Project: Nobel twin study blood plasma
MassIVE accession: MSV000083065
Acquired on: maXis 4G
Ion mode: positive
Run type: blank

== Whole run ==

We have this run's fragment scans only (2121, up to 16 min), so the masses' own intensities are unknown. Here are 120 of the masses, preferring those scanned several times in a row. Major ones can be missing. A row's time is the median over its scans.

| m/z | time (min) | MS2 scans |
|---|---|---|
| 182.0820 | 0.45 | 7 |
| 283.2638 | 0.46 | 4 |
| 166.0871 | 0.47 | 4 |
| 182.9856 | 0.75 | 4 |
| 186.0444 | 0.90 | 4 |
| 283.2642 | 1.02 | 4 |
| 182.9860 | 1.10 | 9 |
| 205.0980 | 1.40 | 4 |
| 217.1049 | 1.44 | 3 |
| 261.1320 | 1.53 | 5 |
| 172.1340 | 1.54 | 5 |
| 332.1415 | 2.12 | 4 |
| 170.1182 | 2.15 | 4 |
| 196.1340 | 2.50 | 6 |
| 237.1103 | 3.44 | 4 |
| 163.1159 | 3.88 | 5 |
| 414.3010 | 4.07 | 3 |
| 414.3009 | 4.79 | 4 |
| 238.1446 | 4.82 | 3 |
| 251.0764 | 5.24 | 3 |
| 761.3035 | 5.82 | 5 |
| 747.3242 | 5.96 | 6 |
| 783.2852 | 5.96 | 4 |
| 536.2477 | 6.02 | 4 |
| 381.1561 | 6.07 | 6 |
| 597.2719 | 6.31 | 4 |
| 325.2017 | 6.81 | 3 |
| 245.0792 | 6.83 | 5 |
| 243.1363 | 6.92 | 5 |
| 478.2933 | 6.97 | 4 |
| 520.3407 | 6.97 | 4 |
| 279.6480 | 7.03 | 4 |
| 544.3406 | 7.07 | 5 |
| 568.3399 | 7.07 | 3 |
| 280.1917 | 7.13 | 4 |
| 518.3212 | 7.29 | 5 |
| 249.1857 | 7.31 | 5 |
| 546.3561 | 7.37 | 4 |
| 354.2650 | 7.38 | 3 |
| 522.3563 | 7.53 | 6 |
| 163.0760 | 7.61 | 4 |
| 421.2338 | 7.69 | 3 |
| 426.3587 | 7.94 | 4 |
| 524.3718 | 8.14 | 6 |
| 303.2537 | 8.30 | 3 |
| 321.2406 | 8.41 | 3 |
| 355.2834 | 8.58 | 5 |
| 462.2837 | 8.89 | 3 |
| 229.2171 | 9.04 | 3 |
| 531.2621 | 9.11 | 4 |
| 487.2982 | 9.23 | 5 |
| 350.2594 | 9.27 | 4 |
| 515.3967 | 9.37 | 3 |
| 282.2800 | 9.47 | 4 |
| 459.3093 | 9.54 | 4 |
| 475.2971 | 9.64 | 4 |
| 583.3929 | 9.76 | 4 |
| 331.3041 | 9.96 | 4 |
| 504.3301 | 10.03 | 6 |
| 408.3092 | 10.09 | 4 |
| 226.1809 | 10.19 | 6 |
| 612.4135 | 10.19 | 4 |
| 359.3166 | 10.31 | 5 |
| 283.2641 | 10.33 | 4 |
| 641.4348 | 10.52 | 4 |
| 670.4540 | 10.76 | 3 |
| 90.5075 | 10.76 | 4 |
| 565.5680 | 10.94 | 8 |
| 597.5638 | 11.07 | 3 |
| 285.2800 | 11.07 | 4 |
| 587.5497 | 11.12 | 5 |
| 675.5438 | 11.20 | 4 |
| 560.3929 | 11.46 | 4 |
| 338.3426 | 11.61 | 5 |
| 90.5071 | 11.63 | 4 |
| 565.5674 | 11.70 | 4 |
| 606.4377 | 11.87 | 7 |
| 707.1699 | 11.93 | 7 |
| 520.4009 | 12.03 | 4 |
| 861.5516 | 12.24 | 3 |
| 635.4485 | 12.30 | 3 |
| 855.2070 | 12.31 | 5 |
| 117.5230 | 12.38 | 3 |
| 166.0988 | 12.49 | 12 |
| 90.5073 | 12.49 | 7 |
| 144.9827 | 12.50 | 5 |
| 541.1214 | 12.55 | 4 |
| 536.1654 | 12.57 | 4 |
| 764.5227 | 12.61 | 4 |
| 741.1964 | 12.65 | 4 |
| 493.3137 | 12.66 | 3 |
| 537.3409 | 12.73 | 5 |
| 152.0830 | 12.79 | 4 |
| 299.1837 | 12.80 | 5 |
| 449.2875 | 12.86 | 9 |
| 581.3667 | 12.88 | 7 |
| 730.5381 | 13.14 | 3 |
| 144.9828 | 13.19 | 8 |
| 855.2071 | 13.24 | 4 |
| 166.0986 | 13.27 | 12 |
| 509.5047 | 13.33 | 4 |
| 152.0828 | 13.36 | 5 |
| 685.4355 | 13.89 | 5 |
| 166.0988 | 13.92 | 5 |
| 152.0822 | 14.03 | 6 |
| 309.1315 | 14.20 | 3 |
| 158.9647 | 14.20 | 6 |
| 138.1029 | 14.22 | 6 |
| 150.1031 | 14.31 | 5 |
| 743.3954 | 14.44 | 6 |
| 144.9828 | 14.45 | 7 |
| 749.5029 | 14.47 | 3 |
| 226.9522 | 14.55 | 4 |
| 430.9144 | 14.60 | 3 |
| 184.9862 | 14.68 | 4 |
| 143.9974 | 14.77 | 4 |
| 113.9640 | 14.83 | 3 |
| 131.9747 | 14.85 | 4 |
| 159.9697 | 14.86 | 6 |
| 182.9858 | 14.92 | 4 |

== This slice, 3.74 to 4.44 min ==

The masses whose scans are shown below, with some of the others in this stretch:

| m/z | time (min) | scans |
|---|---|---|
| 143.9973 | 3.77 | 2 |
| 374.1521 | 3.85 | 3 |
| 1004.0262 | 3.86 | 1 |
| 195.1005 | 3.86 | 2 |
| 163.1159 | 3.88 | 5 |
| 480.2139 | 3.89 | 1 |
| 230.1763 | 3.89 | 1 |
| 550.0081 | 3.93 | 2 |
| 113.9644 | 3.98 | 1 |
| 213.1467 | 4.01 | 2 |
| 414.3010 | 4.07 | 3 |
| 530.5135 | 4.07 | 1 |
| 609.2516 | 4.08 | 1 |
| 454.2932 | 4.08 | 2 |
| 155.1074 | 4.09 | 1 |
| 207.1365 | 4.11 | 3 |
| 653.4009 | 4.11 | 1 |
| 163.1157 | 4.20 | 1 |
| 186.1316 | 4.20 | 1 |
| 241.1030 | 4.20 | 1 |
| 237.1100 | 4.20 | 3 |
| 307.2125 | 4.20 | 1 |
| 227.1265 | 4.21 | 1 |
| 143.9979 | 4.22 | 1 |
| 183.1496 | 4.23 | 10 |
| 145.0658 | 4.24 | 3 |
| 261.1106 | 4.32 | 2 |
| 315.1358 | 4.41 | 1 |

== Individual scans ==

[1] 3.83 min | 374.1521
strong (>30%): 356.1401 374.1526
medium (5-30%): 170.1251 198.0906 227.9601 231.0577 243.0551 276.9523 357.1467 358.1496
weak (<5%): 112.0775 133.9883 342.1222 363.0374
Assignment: Tentative composition C19H21FN3O4+.

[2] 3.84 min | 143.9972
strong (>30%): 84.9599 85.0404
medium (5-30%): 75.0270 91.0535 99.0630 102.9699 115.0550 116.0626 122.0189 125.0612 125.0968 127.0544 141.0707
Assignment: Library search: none. No confident formula.

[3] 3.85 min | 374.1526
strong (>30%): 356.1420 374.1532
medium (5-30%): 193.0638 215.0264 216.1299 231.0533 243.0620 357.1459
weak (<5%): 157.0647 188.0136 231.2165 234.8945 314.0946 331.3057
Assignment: Tentative composition C19H21FN3O4+. This scan alone may not settle the call. (p = 0.70).
Fragment ions: m/z 374.1532 C19H21FN3O4+ (precursor); m/z 356.1420 C19H19FN3O3+ (loss of H2O); m/z 314.0946 C16H13FN3O3+ (loss of C3H8O); m/z 231.0533 C12H9NO4+•; m/z 193.0638 C12H7N3+•; m/z 157.0647 C11H9O+
Possible structures for C19H20FN3O4 [M+H]+ (probability): 0.14 N-acetylciprofloxacin, CC(=O)N1CCN(c2cc3c(cc2F)c(=O)c(C(=O)O)cn3C2CC2)CC1; 0.86 not listed

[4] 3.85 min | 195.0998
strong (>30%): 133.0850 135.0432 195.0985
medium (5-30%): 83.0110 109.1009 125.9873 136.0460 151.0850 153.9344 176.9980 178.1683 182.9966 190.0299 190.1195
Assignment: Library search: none. No confident formula. Precursor loses C3H2O3 to 109.1009. Small ions: 109.1009 C8H13+.

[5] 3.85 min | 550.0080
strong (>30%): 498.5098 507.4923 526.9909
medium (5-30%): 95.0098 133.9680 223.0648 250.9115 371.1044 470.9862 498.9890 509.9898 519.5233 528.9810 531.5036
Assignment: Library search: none. No confident formula.

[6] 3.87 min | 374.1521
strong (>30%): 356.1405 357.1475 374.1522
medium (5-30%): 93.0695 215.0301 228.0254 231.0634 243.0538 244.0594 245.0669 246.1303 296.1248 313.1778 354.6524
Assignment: Tentative composition C19H21FN3O4+. This scan alone may not settle the call.

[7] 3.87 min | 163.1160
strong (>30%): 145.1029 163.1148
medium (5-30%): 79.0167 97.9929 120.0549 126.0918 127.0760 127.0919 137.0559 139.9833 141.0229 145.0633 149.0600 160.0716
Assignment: Tentative composition C8H19OS+. This scan alone may not settle the call.

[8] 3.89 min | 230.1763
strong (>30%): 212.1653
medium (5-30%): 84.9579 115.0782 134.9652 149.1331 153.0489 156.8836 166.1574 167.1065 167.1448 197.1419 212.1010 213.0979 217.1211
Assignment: Tentative composition C12H24NO3+. (p = 0.84).
Fragment ions: m/z 212.1653 C12H22NO2+ (loss of H2O); m/z 167.1065 C10H15O2+; m/z 149.1331 C11H17+

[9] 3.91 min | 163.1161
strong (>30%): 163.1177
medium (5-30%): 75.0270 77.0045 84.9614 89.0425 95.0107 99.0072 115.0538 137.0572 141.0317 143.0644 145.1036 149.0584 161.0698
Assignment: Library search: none. No confident formula.

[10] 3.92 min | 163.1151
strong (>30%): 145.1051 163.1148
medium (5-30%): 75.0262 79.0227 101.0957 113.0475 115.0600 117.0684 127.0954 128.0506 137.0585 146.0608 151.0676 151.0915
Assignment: Tentative composition C8H19OS+.

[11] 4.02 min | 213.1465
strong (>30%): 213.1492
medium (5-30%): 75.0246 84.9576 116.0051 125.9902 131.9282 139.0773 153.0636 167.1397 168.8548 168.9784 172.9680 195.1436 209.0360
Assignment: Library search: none. No confident formula.

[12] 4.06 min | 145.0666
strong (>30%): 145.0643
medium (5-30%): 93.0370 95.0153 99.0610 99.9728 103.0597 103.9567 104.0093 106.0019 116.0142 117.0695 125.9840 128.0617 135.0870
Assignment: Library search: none. No confident formula. Precursor loses CH2O2 to 99.0610.

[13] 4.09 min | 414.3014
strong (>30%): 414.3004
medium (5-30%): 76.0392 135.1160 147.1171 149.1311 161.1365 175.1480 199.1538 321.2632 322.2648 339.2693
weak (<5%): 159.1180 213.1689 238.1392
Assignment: Composition C26H40NO3+; not identified further.

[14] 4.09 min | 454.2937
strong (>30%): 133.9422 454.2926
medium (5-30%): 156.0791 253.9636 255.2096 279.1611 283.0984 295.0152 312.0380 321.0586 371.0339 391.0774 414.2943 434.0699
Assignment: Composition C26H41NNaO4+; not identified further. This ion alone may not settle the call. Some main peaks are unassigned, so the spectrum may be mixed.

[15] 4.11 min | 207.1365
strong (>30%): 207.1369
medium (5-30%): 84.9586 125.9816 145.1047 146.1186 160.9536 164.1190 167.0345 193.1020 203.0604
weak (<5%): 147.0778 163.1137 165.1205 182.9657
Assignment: Tentative composition C11H20NaO2+. This ion alone may not settle the call.

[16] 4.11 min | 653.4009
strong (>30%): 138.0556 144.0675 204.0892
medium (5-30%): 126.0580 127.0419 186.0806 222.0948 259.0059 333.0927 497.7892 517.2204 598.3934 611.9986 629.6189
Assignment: Tentative composition C34H57N2O10+.

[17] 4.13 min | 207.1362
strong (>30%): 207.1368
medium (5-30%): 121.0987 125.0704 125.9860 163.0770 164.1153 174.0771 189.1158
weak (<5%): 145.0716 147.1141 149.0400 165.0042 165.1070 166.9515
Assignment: Tentative composition C11H20NaO2+. This ion alone may not settle the call.

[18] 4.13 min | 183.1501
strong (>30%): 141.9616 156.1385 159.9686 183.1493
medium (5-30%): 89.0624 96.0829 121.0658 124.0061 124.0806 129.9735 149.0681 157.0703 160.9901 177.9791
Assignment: Composition C10H19N2O+; not identified further. This scan alone may not settle the call. Some main peaks are unassigned, so the spectrum may be mixed.

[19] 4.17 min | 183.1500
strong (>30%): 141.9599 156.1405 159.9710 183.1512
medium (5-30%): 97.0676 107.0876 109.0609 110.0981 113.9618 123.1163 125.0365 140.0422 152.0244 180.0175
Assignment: Composition C10H19N2O+; not identified further. This scan alone may not settle the call. Some main peaks are unassigned, so the spectrum may be mixed.

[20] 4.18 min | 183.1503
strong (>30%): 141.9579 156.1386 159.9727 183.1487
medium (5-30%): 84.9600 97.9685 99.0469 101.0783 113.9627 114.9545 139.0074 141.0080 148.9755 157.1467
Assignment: Composition C10H19N2O+; not identified further. This scan alone may not settle the call.

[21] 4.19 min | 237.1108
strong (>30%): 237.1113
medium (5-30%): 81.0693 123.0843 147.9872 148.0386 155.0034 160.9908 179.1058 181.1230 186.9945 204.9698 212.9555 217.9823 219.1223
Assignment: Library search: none. No confident formula. Small ions: 81.0693 C6H9+.

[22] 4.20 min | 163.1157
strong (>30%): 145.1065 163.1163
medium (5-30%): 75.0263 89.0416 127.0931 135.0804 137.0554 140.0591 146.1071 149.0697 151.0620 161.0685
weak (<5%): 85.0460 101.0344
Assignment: Tentative composition C8H19OS+. This scan alone may not settle the call.

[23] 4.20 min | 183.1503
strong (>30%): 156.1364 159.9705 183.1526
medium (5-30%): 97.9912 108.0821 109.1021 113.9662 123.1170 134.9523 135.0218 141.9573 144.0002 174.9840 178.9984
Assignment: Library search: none. No confident formula. Small ions: 123.1170 C9H15+, 109.1021 C8H13+, 108.0821 C7H10N+.

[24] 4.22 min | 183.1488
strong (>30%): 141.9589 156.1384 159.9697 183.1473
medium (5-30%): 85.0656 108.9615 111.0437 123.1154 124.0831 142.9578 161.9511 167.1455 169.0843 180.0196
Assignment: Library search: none. No confident formula. Precursor loses HCN to 156.1384. Small ions: 85.0656 C5H9O+.

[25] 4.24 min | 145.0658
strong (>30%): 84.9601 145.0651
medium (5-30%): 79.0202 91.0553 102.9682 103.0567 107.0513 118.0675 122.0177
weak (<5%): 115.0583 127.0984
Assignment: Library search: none. No confident formula. Precursor loses C2H2O to 103.0567. Small ions: 91.0553 C7H7+. Possible markers: 91.0553 (benzyl or tropylium).

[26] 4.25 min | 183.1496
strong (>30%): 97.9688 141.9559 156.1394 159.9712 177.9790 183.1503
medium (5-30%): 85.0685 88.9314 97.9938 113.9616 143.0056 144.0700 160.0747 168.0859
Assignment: Tentative composition C10H19N2O+. Some main peaks are unassigned, so the spectrum may be mixed.

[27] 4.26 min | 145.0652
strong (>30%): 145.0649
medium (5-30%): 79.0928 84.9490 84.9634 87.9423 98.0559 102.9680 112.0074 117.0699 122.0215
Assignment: Tentative composition C10H9O+.

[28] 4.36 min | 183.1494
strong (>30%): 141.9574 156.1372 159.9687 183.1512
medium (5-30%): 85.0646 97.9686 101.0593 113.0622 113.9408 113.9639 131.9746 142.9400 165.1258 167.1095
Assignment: Composition C10H19N2O+; not identified further. This scan alone may not settle the call. Some main peaks are unassigned, so the spectrum may be mixed.

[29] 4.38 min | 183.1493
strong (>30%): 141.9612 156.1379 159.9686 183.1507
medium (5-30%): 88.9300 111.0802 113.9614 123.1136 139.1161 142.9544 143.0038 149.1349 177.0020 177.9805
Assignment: Composition C10H19N2O+; not identified further. This scan alone may not settle the call. Some main peaks are unassigned, so the spectrum may be mixed.

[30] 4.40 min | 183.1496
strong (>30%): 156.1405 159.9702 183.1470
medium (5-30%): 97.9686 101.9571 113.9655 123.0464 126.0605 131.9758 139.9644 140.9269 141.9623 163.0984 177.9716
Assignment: Composition C10H19N2O+; not identified further. This scan alone may not settle the call. Some main peaks are unassigned, so the spectrum may be mixed.

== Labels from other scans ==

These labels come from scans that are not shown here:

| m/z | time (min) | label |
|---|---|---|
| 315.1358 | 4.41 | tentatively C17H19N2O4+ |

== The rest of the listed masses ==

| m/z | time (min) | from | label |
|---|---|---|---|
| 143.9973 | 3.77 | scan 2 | unlabelled |
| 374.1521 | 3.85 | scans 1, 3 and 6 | tentatively C19H21FN3O4+ |
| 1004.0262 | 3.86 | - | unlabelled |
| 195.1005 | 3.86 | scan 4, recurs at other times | unlabelled (perhaps background, or a peak's tail) |
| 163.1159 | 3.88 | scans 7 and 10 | tentatively C8H19OS+ |
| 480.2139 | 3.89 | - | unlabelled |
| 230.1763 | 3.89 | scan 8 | tentatively C12H24NO3+ |
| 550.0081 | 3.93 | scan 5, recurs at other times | unlabelled (perhaps background, or a peak's tail) |
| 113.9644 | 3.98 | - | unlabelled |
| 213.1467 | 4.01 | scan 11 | unlabelled |
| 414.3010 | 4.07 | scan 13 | probably C26H40NO3+ |
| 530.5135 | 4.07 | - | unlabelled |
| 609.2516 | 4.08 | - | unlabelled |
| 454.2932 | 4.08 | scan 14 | probably C26H41NNaO4+ (the spectrum may be mixed) |
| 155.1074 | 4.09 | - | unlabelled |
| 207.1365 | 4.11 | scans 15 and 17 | tentatively C11H20NaO2+ |
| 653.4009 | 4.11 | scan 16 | tentatively C34H57N2O10+ |
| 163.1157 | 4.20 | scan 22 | tentatively C8H19OS+ |
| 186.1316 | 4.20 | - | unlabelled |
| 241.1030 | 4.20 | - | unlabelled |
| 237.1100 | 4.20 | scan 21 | unlabelled |
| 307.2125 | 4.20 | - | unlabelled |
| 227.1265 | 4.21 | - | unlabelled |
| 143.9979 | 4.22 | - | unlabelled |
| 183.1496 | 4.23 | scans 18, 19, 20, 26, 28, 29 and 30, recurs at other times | probably C10H19N2O+ (the spectrum may be mixed) (perhaps background, or a peak's tail) |
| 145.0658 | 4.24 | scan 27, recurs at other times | tentatively C10H9O+ (perhaps background, or a peak's tail) |
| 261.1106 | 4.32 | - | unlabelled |